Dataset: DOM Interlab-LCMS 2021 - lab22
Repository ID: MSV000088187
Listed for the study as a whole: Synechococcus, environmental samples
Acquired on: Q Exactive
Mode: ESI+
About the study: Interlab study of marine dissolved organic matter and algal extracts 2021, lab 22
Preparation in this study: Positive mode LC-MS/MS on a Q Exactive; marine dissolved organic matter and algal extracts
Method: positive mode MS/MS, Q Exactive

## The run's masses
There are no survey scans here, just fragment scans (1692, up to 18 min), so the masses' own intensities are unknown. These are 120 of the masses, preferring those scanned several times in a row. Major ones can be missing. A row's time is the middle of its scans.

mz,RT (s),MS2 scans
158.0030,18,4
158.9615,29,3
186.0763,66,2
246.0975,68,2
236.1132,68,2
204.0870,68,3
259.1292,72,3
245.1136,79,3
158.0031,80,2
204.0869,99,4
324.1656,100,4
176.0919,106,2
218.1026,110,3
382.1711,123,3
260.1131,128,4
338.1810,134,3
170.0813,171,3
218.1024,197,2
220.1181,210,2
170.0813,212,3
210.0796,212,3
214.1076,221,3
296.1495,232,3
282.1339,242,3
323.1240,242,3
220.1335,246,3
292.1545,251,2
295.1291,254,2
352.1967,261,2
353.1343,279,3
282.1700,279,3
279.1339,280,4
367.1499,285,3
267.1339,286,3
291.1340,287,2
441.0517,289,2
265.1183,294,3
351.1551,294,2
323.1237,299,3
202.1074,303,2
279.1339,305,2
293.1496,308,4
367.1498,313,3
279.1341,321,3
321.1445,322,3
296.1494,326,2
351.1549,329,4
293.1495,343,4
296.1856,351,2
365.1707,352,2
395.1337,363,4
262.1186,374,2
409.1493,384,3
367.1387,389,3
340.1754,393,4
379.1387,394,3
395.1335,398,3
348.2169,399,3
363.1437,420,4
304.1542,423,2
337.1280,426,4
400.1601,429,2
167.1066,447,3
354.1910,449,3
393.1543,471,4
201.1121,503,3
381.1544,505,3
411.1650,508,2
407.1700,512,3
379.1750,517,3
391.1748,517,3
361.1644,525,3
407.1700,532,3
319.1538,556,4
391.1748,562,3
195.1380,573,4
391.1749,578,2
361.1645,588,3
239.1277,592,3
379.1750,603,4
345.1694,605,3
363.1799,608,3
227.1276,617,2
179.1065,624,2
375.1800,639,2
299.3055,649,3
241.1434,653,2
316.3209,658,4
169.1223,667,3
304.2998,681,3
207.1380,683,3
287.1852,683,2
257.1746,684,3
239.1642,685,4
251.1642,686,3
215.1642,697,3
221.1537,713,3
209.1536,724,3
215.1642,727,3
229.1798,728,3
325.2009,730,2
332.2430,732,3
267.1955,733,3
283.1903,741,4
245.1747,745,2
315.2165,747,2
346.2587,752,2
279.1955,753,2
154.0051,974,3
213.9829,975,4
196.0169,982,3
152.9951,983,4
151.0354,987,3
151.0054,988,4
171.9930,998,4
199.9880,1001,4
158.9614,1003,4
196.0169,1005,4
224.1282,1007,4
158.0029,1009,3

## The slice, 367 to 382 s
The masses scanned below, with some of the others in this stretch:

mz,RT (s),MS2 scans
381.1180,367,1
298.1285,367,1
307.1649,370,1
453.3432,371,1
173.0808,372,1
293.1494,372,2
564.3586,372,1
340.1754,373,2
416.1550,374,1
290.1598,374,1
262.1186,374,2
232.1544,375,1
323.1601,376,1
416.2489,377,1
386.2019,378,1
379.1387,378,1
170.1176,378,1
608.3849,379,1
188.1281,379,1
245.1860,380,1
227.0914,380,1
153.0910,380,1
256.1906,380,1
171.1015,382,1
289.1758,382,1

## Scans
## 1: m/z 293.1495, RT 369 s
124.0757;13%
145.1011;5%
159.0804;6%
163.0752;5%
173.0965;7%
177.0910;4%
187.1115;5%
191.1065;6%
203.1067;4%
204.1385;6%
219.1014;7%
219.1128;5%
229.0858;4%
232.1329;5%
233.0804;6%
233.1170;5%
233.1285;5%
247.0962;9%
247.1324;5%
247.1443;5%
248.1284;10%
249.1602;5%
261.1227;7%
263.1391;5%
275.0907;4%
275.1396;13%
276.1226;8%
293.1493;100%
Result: Likely formula C15H20N2O4 ([M+H]+, ion C15H21N2O4+).
Possible structures for C15H20N2O4 [M+H]+ (probability):
Epiderstatin, CC1CC(C)C(O)=NC1=CC(=O)CC1CC(=O)N=C(O)C1, p=0.42
Bripiodionen, CC(C)C1OC(=C2C(=O)C(CC(N)=O)N=C2O)C=CC1C, p=0.19
CC1(C)CC(=O)C(C(=N)CC2CC(=O)NC(=O)C2)=C(O)C1, p=0.03
something else, p=0.36
Peaks:
124.0757 C7H10NO+ (loss of C8H11NO3)
145.1011 C11H13+ (loss of C4H8N2O4)
159.0804 C11H11O+ (loss of C4H10N2O3)
163.0752 C10H11O2+ (loss of C5H10N2O2)
173.0965 C12H13O+ (loss of C3H8N2O3)
177.0910 C11H13O2+ (loss of C4H8N2O2)
187.1115 C13H15O+ (loss of C2H6N2O3)
191.1065 C12H15O2+ (loss of C3H6N2O2)
203.1067 C13H15O2+ (loss of C2H6N2O2)
204.1385 C13H18NO+ (loss of C2H3NO3)
219.1014 C13H15O3+ (loss of C2H6N2O)
219.1128 C12H15N2O2+ (loss of C3H6O2)
229.0858 C14H13O3+
232.1329 C14H18NO2+ (loss of CH3NO2)
233.0804 C13H13O4+ (loss of C2H8N2)
233.1170 C14H17O3+ (loss of CH4N2O)
233.1285 C13H17N2O2+ (loss of C2H4O2)
247.0962 C14H15O4+ (loss of CH6N2)
247.1443 C14H19N2O2+ (loss of CH2O2)
248.1284 C14H18NO3+ (loss of CH3NO)
249.1602 C14H21N2O2+ (loss of CO2)
261.1227 C14H17N2O3+ (loss of CH4O)
263.1391 C14H19N2O3+ (loss of CH2O)
275.1396 C15H19N2O3+ (loss of H2O)
276.1226 C15H18NO4+ (loss of NH3)
293.1493 C15H21N2O4+ precursor

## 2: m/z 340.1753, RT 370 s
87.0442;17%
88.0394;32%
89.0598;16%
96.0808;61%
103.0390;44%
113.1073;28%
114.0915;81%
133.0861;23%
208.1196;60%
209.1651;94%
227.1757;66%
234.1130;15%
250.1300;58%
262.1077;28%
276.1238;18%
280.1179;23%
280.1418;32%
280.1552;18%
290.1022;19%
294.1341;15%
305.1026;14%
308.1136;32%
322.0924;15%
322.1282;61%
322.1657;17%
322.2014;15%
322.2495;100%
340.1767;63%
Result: Ion formula C17H26NO6+; adduct and structure open. A better scan would help confirm this.

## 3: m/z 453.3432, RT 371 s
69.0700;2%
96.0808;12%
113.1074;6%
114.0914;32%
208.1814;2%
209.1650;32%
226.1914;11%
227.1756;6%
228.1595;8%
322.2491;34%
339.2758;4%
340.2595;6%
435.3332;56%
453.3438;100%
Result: Ion formula C24H45N4O4+; adduct and structure open. Class: Lactams.
Peaks:
96.0808 C6H10N+
113.1074 C6H13N2+
114.0914 C6H12NO+
209.1650 C12H21N2O+
226.1914 C12H24N3O+
227.1756 C12H23N2O2+
228.1595 C12H22NO3+
322.2491 C18H32N3O2+ (loss of C6H13NO2)
339.2758 C18H35N4O2+ (loss of C6H10O2)
340.2595 C18H34N3O3+ (loss of C6H11NO)
435.3332 C24H43N4O3+ (loss of H2O)
453.3438 C24H45N4O4+ precursor

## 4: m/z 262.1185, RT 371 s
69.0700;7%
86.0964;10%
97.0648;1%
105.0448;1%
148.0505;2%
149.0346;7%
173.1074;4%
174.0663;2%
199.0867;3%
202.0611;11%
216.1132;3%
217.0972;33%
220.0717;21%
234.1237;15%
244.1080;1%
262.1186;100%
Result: [M+H]+ of Imazapyr (C13H15N3O3); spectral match. CC(C)C1(C)N=C(c2ncccc2C(=O)O)NC1=O.
Peaks:
69.0700 C5H9+ (loss of C8H7N3O3)
86.0964 C5H12N+ (loss of C8H4N2O3)
97.0648 C6H9O+ (loss of C7H7N3O2)
105.0448 C6H5N2+ (loss of C7H11NO3)
148.0505 C7H6N3O+ (loss of C6H10O2)
149.0346 C7H5N2O2+ (loss of C6H11NO)
173.1074 C11H13N2+ (loss of C2H3NO3)
174.0663 C9H8N3O+ (loss of C4H8O2)
199.0867 C12H11N2O+ (loss of CH5NO2)
202.0611 C10H8N3O2+ (loss of C3H8O)
216.1132 C12H14N3O+ (loss of CH2O2)
217.0972 C12H13N2O2+ (loss of CH3NO)
220.0717 C10H10N3O3+ (loss of C3H6)
234.1237 C12H16N3O2+ (loss of CO)
244.1080 C13H14N3O2+ (loss of H2O)
262.1186 C13H16N3O3+ precursor

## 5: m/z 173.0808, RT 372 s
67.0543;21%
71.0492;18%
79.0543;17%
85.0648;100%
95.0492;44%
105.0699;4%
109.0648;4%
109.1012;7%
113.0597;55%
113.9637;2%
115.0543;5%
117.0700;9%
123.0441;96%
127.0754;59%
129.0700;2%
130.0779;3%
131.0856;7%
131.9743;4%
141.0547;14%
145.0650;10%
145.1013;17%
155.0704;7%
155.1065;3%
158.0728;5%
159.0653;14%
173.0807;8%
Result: Ion formula C8H13O4+; adduct and structure open.
Peaks:
67.0543 C5H7+ (loss of C3H6O4)
71.0492 C4H7O+ (loss of C4H6O3)
79.0543 C6H7+ (loss of C2H6O4)
85.0648 C5H9O+ (loss of C3H4O3)
95.0492 C6H7O+ (loss of C2H6O3)
113.0597 C6H9O2+ (loss of C2H4O2)
123.0441 C7H7O2+
127.0754 C7H11O2+ (loss of CH2O2)
141.0547 C7H9O3+ (loss of CH4O)
155.0704 C8H11O3+ (loss of H2O)
159.0653 C7H11O4+ (loss of CH2)
173.0807 C8H13O4+ precursor

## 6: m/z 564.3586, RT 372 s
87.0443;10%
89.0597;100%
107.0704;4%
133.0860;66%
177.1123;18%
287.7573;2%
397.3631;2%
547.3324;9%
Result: Level 3: C24H50O13 | [M+NH4]+ | dodecaethylene glycol or isomer | OCCOCCOCCOCCOCCOCCOCCOCCOCCOCCOCCOCCO. (Organic oxygen compounds / Organooxygen compounds).
Peaks:
87.0443 C4H7O2+
89.0597 C4H9O2+
133.0860 C6H13O3+
177.1123 C8H17O4+
547.3324 C24H51O13+ (loss of NH3)

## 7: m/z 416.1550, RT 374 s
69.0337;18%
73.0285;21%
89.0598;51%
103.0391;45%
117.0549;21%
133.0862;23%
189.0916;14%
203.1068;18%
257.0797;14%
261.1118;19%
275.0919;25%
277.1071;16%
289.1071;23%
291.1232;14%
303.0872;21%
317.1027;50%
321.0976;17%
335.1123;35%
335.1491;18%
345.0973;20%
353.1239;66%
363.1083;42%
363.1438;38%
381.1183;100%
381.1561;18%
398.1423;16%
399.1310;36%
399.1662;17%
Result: Ion formula C18H26NO10+; adduct and structure open.
Peaks:
69.0337 C4H5O+
73.0285 C3H5O2+
89.0598 C4H9O2+
103.0391 C4H7O3+
117.0549 C5H9O3+
133.0862 C6H13O3+
189.0916 C12H13O2+
203.1068 C13H15O2+
261.1118 C15H17O4+ (loss of C3H9NO6)
275.0919 C15H15O5+
277.1071 C15H17O5+ (loss of C3H9NO5)
289.1071 C16H17O5+
291.1232 C16H19O5+ (loss of C2H7NO5)
303.0872 C16H15O6+
317.1027 C17H17O6+
321.0976 C16H17O7+
335.1123 C17H19O7+
345.0973 C18H17O7+
353.1239 C17H21O8+ (loss of CH5NO2)
363.1083 C18H19O8+ (loss of 2 H2O + NH3)
381.1183 C18H21O9+ (loss of H2O + NH3)

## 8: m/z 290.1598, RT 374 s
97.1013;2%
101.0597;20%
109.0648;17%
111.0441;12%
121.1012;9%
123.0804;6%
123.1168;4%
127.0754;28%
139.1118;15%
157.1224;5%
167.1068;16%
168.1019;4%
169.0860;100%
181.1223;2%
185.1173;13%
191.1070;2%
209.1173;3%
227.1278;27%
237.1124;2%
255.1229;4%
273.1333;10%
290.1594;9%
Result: Ion formula C13H24NO6+; adduct and structure open.
Peaks:
101.0597 C5H9O2+ (loss of C8H15NO4)
109.0648 C7H9O+ (loss of C6H15NO5)
111.0441 C6H7O2+ (loss of C7H17NO4)
121.1012 C9H13+ (loss of C4H11NO6)
123.0804 C8H11O+ (loss of C5H13NO5)
123.1168 C9H15+ (loss of C4H9NO6)
127.0754 C7H11O2+ (loss of C6H13NO4)
139.1118 C9H15O+ (loss of C4H9NO5)
157.1224 C9H17O2+ (loss of C4H7NO4)
167.1068 C10H15O2+ (loss of C3H9NO4)
169.0860 C9H13O3+ (loss of C4H11NO3)
185.1173 C10H17O3+ (loss of C3H7NO3)
227.1278 C12H19O4+ (loss of CH5NO2)
255.1229 C13H19O5+ (loss of H2O + NH3)
273.1333 C13H21O6+ (loss of NH3)
290.1594 C13H24NO6+ precursor

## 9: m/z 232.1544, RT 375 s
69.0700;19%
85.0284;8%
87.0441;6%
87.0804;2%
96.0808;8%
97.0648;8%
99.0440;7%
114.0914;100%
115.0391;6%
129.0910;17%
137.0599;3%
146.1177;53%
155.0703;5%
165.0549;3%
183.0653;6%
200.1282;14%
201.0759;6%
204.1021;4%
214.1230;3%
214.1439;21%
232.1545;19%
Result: Ion formula C11H22NO4+; adduct and structure open. Class: Fatty Acyls.
Peaks:
69.0700 C5H9+ (loss of C6H13NO4)
85.0284 C4H5O2+ (loss of C7H17NO2)
87.0441 C4H7O2+ (loss of C7H15NO2)
96.0808 C6H10N+ (loss of C5H12O4)
97.0648 C6H9O+ (loss of C5H13NO3)
99.0440 C5H7O2+ (loss of C6H15NO2)
114.0914 C6H12NO+ (loss of C5H10O3)
115.0391 C5H7O3+ (loss of C6H15NO)
129.0910 C7H13O2+ (loss of C4H9NO2)
146.1177 C7H16NO2+ (loss of C4H6O2)
155.0703 C8H11O3+
200.1282 C10H18NO3+ (loss of CH4O)
214.1439 C11H20NO3+ (loss of H2O)
232.1545 C11H22NO4+ precursor

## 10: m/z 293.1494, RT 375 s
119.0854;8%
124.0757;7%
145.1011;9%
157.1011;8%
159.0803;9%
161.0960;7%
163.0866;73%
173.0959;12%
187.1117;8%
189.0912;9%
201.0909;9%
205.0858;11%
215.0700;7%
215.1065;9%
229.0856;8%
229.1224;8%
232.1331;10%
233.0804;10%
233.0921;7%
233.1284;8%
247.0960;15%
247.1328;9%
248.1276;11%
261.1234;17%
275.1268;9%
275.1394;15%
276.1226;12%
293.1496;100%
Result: Ion formula C15H21N2O4+; adduct and structure open.
Peaks:
119.0854 C9H11+ (loss of C6H10N2O4)
124.0757 C7H10NO+ (loss of C8H11NO3)
145.1011 C11H13+ (loss of C4H8N2O4)
157.1011 C12H13+ (loss of C3H8N2O4)
159.0803 C11H11O+ (loss of C4H10N2O3)
161.0960 C11H13O+ (loss of C4H8N2O3)
163.0866 C9H11N2O+ (loss of C6H10O3)
173.0959 C12H13O+ (loss of C3H8N2O3)
187.1117 C13H15O+ (loss of C2H6N2O3)
189.0912 C12H13O2+ (loss of C3H8N2O2)
201.0909 C13H13O2+ (loss of C2H8N2O2)
205.0858 C12H13O3+ (loss of C3H8N2O)
215.0700 C13H11O3+
215.1065 C14H15O2+ (loss of CH6N2O2)
229.0856 C14H13O3+
232.1331 C14H18NO2+ (loss of CH3NO2)
233.0804 C13H13O4+ (loss of C2H8N2)
233.0921 C12H13N2O3+ (loss of C3H8O)
233.1284 C13H17N2O2+ (loss of C2H4O2)
247.0960 C14H15O4+ (loss of CH6N2)
248.1276 C14H18NO3+ (loss of CH3NO)
261.1234 C14H17N2O3+ (loss of CH4O)
275.1394 C15H19N2O3+ (loss of H2O)
276.1226 C15H18NO4+ (loss of NH3)
293.1496 C15H21N2O4+ precursor

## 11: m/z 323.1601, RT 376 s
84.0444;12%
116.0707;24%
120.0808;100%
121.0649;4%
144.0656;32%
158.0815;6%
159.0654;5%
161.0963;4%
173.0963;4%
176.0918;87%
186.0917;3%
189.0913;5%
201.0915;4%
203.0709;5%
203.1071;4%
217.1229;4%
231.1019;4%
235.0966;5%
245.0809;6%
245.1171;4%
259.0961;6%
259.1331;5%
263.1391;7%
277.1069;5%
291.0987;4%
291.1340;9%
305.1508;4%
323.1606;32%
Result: [M+H]+ of C16H22N2O5; probably COC(=O)CCC(NC(=O)C(N)Cc1ccccc1)C(=O)OC or a near isomer. Class: Carboxylic acids and derivatives.
Peaks:
84.0444 C4H6NO+
116.0707 C5H10NO2+
120.0808 C8H10N+
144.0656 C6H10NO3+ (loss of C10H13NO2)
158.0815 C7H12NO3+ (loss of C9H11NO2)
159.0654 C7H11O4+ (loss of C9H12N2O)
176.0918 C7H14NO4+ (loss of C9H9NO)
189.0913 C12H13O2+ (loss of C4H10N2O3)
203.0709 C12H11O3+ (loss of C4H12N2O2)
235.0966 C13H15O4+ (loss of C3H8N2O)
245.0809 C14H13O4+
259.0961 C15H15O4+
263.1391 C14H19N2O3+ (loss of C2H4O2)
277.1069 C15H17O5+ (loss of CH6N2)
291.1340 C15H19N2O4+ (loss of CH4O)
323.1606 C16H23N2O5+ precursor

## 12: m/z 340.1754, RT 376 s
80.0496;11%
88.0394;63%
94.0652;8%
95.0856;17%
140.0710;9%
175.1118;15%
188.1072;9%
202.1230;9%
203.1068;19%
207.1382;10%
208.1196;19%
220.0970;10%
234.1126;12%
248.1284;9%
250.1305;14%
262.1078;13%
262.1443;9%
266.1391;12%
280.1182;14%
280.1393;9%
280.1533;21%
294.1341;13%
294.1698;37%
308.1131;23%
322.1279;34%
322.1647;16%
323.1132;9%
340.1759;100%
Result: Ion formula C17H26NO6+; adduct and structure open.
Peaks:
80.0496 C5H6N+
88.0394 C3H6NO2+
94.0652 C6H8N+
95.0856 C7H11+
140.0710 C7H10NO2+
175.1118 C12H15O+ (loss of C5H11NO5)
188.1072 C12H14NO+ (loss of C5H12O5)
202.1230 C13H16NO+ (loss of C4H10O5)
203.1068 C13H15O2+ (loss of C4H11NO4)
207.1382 C13H19O2+ (loss of C4H7NO4)
220.0970 C12H14NO3+ (loss of C5H12O3)
234.1126 C13H16NO3+ (loss of C4H10O3)
248.1284 C14H18NO3+ (loss of C3H8O3)
262.1078 C14H16NO4+
262.1443 C15H20NO3+ (loss of C2H6O3)
266.1391 C14H20NO4+ (loss of C3H6O2)
280.1182 C14H18NO5+ (loss of C3H8O)
294.1341 C15H20NO5+ (loss of C2H6O)
294.1698 C16H24NO4+ (loss of CH2O2)
322.1647 C17H24NO5+ (loss of H2O)
340.1759 C17H26NO6+ precursor

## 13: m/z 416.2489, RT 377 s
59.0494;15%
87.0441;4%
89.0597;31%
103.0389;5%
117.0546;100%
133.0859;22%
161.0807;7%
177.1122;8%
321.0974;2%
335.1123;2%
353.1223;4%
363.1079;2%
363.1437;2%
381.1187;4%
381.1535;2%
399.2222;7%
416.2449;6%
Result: [M+NH4]+ of C17H34O10; a weak lead is COC(=O)COCCOCCOCCOCCOCCOCCOCCO or something close to it. Class: Carboxylic acids and derivatives.
Possible structures for C17H34O10 [M+NH4]+ (probability):
COC(=O)COCCOCCOCCOCCOCCOCCOCCO, p=0.38
something else, p=0.62
Peaks:
59.0494 C3H7O+
87.0441 C4H7O2+
89.0597 C4H9O2+
103.0389 C4H7O3+
117.0546 C5H9O3+
133.0859 C6H13O3+
161.0807 C7H13O4+
177.1122 C8H17O4+
399.2222 C17H35O10+ (loss of NH3)
416.2449 C17H38NO10+ precursor

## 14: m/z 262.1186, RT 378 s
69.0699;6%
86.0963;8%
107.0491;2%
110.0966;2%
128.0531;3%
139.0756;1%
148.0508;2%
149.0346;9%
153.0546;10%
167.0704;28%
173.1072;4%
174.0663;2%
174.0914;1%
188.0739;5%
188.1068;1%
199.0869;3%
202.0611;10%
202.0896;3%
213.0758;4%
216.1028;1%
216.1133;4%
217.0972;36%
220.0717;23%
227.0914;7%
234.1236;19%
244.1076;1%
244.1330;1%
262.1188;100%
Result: C13H15N3O3, [M+H]+: Imazapyr or an isomer (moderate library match). C(=O)(O)c1cccnc1C1=NC(C)(C(C)C)C(=O)N1.
Peaks:
69.0699 C5H9+ (loss of C8H7N3O3)
86.0963 C5H12N+ (loss of C8H4N2O3)
148.0508 C7H6N3O+ (loss of C6H10O2)
149.0346 C7H5N2O2+ (loss of C6H11NO)
173.1072 C11H13N2+ (loss of C2H3NO3)
174.0663 C9H8N3O+ (loss of C4H8O2)
199.0869 C12H11N2O+ (loss of CH5NO2)
202.0611 C10H8N3O2+ (loss of C3H8O)
216.1133 C12H14N3O+ (loss of CH2O2)
217.0972 C12H13N2O2+ (loss of CH3NO)
220.0717 C10H10N3O3+ (loss of C3H6)
234.1236 C12H16N3O2+ (loss of CO)
244.1076 C13H14N3O2+ (loss of H2O)
262.1188 C13H16N3O3+ precursor

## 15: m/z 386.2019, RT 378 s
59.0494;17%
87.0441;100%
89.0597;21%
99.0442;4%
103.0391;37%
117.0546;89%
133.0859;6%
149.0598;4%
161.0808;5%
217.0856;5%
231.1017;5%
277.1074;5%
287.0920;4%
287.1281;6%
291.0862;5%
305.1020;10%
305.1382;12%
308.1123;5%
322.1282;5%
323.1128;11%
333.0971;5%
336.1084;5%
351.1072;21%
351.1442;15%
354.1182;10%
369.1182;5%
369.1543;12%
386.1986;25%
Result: [M+NH4]+ of C15H28O10; a weak lead is COC(=O)COCCOCCOCCOCCOCCOCC(=O)O or something close to it.
Possible structures for C15H28O10 [M+NH4]+ (probability):
COC(=O)COCCOCCOCCOCCOCCOCC(=O)O, p=0.25
something else, p=0.75
Peaks:
59.0494 C3H7O+
87.0441 C4H7O2+
89.0597 C4H9O2+
99.0442 C5H7O2+
103.0391 C4H7O3+
117.0546 C5H9O3+
133.0859 C6H13O3+
149.0598 C9H9O2+
161.0808 C7H13O4+
386.1986 C15H32NO10+ precursor

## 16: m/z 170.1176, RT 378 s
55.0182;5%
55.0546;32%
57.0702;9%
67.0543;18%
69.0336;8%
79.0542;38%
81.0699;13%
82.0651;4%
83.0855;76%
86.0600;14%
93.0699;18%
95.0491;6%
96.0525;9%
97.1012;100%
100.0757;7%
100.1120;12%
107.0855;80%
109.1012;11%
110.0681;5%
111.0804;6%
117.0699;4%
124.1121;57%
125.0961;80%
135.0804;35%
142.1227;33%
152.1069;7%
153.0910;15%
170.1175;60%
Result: Ion formula C9H16NO2+; adduct and structure open.
Peaks:
55.0182 C3H3O+ (loss of C6H13NO)
55.0546 C4H7+ (loss of C5H9NO2)
57.0702 C4H9+ (loss of C5H7NO2)
67.0543 C5H7+ (loss of C4H9NO2)
69.0336 C4H5O+ (loss of C5H11NO)
79.0542 C6H7+ (loss of C3H9NO2)
81.0699 C6H9+ (loss of C3H7NO2)
82.0651 C5H8N+ (loss of C4H8O2)
83.0855 C6H11+ (loss of C3H5NO2)
86.0600 C4H8NO+ (loss of C5H8O)
93.0699 C7H9+ (loss of C2H7NO2)
95.0491 C6H7O+ (loss of C3H9NO)
97.1012 C7H13+ (loss of C2H3NO2)
100.0757 C5H10NO+ (loss of C4H6O)
100.1120 C6H14N+ (loss of C3H2O2)
107.0855 C8H11+ (loss of CH5NO2)
109.1012 C8H13+ (loss of CH3NO2)
111.0804 C7H11O+ (loss of C2H5NO)
117.0699 C9H9+ (loss of 2 H2O + NH3)
124.1121 C8H14N+ (loss of CH2O2)
125.0961 C8H13O+ (loss of CH3NO)
135.0804 C9H11O+ (loss of H2O + NH3)
142.1227 C8H16NO+ (loss of CO)
152.1069 C9H14NO+ (loss of H2O)
153.0910 C9H13O2+ (loss of NH3)
170.1175 C9H16NO2+ precursor

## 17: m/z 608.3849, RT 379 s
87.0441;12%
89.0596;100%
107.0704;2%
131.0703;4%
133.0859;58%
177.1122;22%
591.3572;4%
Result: [M+NH4]+ of C26H54O14. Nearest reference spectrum HO-PEG13-OH, OCCOCCOCCOCCOCCOCCOCCOCCOCCOCCOCCOCCOCCO; the fit is partial, so an isomer is as likely.
Peaks:
87.0441 C4H7O2+
89.0596 C4H9O2+
133.0859 C6H13O3+
177.1122 C8H17O4+

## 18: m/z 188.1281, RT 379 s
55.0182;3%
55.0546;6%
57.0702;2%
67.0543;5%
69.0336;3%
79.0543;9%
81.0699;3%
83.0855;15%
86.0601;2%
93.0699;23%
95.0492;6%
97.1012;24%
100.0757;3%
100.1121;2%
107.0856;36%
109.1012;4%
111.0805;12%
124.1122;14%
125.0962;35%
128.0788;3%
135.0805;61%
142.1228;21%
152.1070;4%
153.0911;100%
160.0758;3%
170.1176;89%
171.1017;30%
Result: Tentatively 9-amino-9-oxononanoic acid, NC(=O)CCCCCCCC(=O)O (C9H17NO3, [M+H]+). Class: Fatty Acyls.
Possible structures for C9H17NO3 [M+H]+ (probability):
9-amino-9-oxononanoic acid, NC(=O)CCCCCCCC(=O)O, p=0.52
8-amino-7-oxononanoic acid, CC(N)C(=O)CCCCCC(=O)O, p=0.07
8-amino-2-methyl-8-oxooctanoic acid, CC(CCCCCC(N)=O)C(=O)O, p=0.05
something else, p=0.36
Peaks:
55.0546 C4H7+ (loss of C5H11NO3)
67.0543 C5H7+ (loss of C4H11NO3)
79.0543 C6H7+
83.0855 C6H11+ (loss of C3H7NO3)
93.0699 C7H9+
95.0492 C6H7O+
97.1012 C7H13+ (loss of C2H5NO3)
107.0856 C8H11+
111.0805 C7H11O+ (loss of C2H7NO2)
124.1122 C8H14N+ (loss of CH2O2 + H2O)
125.0962 C8H13O+ (loss of CH5NO2)
135.0805 C9H11O+ (loss of 2 H2O + NH3)
142.1228 C8H16NO+ (loss of CH2O2)
152.1070 C9H14NO+ (loss of 2 H2O)
153.0911 C9H13O2+ (loss of H2O + NH3)
170.1176 C9H16NO2+ (loss of H2O)
171.1017 C9H15O3+ (loss of NH3)

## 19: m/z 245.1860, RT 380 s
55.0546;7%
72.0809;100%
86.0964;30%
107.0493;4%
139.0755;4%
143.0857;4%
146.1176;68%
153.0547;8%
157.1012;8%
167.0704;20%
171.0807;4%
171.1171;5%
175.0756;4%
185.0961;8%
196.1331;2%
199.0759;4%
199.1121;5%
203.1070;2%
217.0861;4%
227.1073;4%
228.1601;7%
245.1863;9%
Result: Likely formula C12H24N2O3 ([M+H]+, ion C12H25N2O3+). Class: Carboxylic acids and derivatives.
Possible structures for C12H24N2O3 [M+H]+ (probability):
COC(=O)C(CC(C)C)NC(=O)C(N)C(C)C, p=0.19
something else, p=0.81
Peaks:
55.0546 C4H7+ (loss of C8H18N2O3)
72.0809 C4H10N+ (loss of C8H15NO3)
86.0964 C5H12N+ (loss of C7H13NO3)
107.0493 C7H7O+
146.1176 C7H16NO2+ (loss of C5H9NO)
228.1601 C12H22NO3+ (loss of NH3)
245.1863 C12H25N2O3+ precursor

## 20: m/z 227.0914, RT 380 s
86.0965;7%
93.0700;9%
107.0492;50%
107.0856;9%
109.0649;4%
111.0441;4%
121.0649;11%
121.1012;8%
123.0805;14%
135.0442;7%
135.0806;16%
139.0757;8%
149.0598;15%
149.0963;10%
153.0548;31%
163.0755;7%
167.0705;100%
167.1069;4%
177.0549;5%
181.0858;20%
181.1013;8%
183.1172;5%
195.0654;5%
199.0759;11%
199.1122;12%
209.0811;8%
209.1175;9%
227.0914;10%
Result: Ion formula C11H15O5+; adduct and structure open.
Peaks:
93.0700 C7H9+ (loss of C4H6O5)
107.0492 C7H7O+ (loss of C4H8O4)
107.0856 C8H11+ (loss of C3H4O5)
109.0649 C7H9O+ (loss of C4H6O4)
111.0441 C6H7O2+ (loss of C5H8O3)
121.0649 C8H9O+ (loss of C3H6O4)
121.1012 C9H13+ (loss of C2H2O5)
123.0805 C8H11O+ (loss of C3H4O4)
135.0442 C8H7O2+ (loss of C3H8O3)
135.0806 C9H11O+ (loss of C2H4O4)
139.0757 C8H11O2+ (loss of C3H4O3)
149.0598 C9H9O2+ (loss of C2H6O3)
149.0963 C10H13O+ (loss of CH2O4)
153.0548 C8H9O3+ (loss of C3H6O2)
163.0755 C10H11O2+ (loss of CH2O2 + H2O)
167.0705 C9H11O3+ (loss of C2H4O2)
177.0549 C10H9O3+
181.0858 C10H13O3+ (loss of CH2O2)
195.0654 C10H11O4+ (loss of CH4O)
209.0811 C11H13O4+ (loss of H2O)
227.0914 C11H15O5+ precursor

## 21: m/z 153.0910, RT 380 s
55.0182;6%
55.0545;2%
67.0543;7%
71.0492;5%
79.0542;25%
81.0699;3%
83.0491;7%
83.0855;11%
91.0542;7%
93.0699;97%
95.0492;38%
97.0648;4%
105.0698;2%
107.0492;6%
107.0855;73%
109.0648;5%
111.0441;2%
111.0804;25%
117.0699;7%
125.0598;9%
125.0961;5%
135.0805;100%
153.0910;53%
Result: Ion formula C9H13O2+; adduct and structure open. Possibly formed in the source.
Peaks:
55.0182 C3H3O+ (loss of C6H10O)
67.0543 C5H7+ (loss of C4H6O2)
71.0492 C4H7O+ (loss of C5H6O)
79.0542 C6H7+ (loss of C3H6O2)
83.0491 C5H7O+ (loss of C4H6O)
83.0855 C6H11+ (loss of C3H2O2)
91.0542 C7H7+ (loss of C2H6O2)
93.0699 C7H9+ (loss of C2H4O2)
95.0492 C6H7O+ (loss of C3H6O)
107.0492 C7H7O+ (loss of C2H6O)
107.0855 C8H11+ (loss of CH2O2)
109.0648 C7H9O+ (loss of C2H4O)
111.0804 C7H11O+ (loss of C2H2O)
117.0699 C9H9+ (loss of 2 H2O)
125.0598 C7H9O2+ (loss of C2H4)
125.0961 C8H13O+ (loss of CO)
135.0805 C9H11O+ (loss of H2O)
153.0910 C9H13O2+ precursor

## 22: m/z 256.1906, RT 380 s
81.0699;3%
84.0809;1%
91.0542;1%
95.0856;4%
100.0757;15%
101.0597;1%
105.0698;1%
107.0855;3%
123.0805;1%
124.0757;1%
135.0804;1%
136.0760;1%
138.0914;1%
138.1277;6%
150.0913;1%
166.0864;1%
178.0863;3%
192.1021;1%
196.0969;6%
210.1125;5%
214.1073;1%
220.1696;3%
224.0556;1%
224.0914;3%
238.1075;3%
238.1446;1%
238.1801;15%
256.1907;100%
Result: Ion formula C14H26NO3+; adduct and structure open.
Peaks:
81.0699 C6H9+ (loss of C8H17NO3)
84.0809 C5H10N+ (loss of C9H16O3)
91.0542 C7H7+
95.0856 C7H11+ (loss of C7H15NO3)
100.0757 C5H10NO+ (loss of C9H16O2)
101.0597 C5H9O2+ (loss of C9H17NO)
105.0698 C8H9+
107.0855 C8H11+ (loss of C6H15NO3)
123.0805 C8H11O+ (loss of C6H15NO2)
124.0757 C7H10NO+ (loss of C7H16O2)
135.0804 C9H11O+
136.0760 C8H10NO+
138.0914 C8H12NO+ (loss of C6H14O2)
138.1277 C9H16N+ (loss of C5H10O3)
220.1696 C14H22NO+ (loss of 2 H2O)
238.1801 C14H24NO2+ (loss of H2O)
256.1907 C14H26NO3+ precursor

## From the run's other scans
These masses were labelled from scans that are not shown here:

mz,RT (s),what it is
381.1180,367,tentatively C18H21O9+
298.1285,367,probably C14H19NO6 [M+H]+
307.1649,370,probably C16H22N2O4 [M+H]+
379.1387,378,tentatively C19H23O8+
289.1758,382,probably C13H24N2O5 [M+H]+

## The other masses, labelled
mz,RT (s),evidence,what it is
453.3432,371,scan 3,C24H45N4O4+
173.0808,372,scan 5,C8H13O4+
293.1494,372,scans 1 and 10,probably C15H20N2O4 [M+H]+
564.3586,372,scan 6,"tentatively dodecaethylene glycol or an isomer, C24H50O13 [M+NH4]+, usually a lab contaminant"
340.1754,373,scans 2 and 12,probably C17H26NO6+
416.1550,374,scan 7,C18H26NO10+
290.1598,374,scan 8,C13H24NO6+
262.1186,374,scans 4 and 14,"putatively Imazapyr, C13H15N3O3 [M+H]+"
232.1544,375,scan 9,C11H22NO4+
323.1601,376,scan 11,"likely COC(=O)CCC(NC(=O)C(N)Cc1ccccc1)C(=O)OC or an isomer, C16H22N2O5 [M+H]+"
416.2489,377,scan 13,"tentatively COC(=O)COCCOCCOCCOCCOCCOCCOCCO or an isomer, C17H34O10 [M+NH4]+, usually a lab contaminant"
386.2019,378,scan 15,"tentatively COC(=O)COCCOCCOCCOCCOCCOCC(=O)O or an isomer, C15H28O10 [M+NH4]+, usually a lab contaminant"
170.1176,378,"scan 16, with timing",probably [M+H-H2O]+ of the molecule that gives 188.1281 (tentatively 9-amino-9-oxononanoic acid)
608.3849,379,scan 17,"tentatively HO-PEG13-OH or an isomer, C26H54O14 [M+NH4]+, usually a lab contaminant"
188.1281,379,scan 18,"tentatively 9-amino-9-oxononanoic acid, C9H17NO3 [M+H]+"
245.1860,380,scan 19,probably C12H24N2O3 [M+H]+
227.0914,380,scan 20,C11H15O5+
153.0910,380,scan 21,C9H13O2+
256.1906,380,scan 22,C14H26NO3+
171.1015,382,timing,probably [M+H-NH3]+ of the molecule that gives 188.1281 (tentatively 9-amino-9-oxononanoic acid)

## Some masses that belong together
- At 379 s, 3 masses probably come from one molecule, tentatively 9-amino-9-oxononanoic acid (C9H17NO3): 188.1281 [M+H]+, 170.1176 [M+H-H2O]+ and 171.1015 [M+H-NH3]+.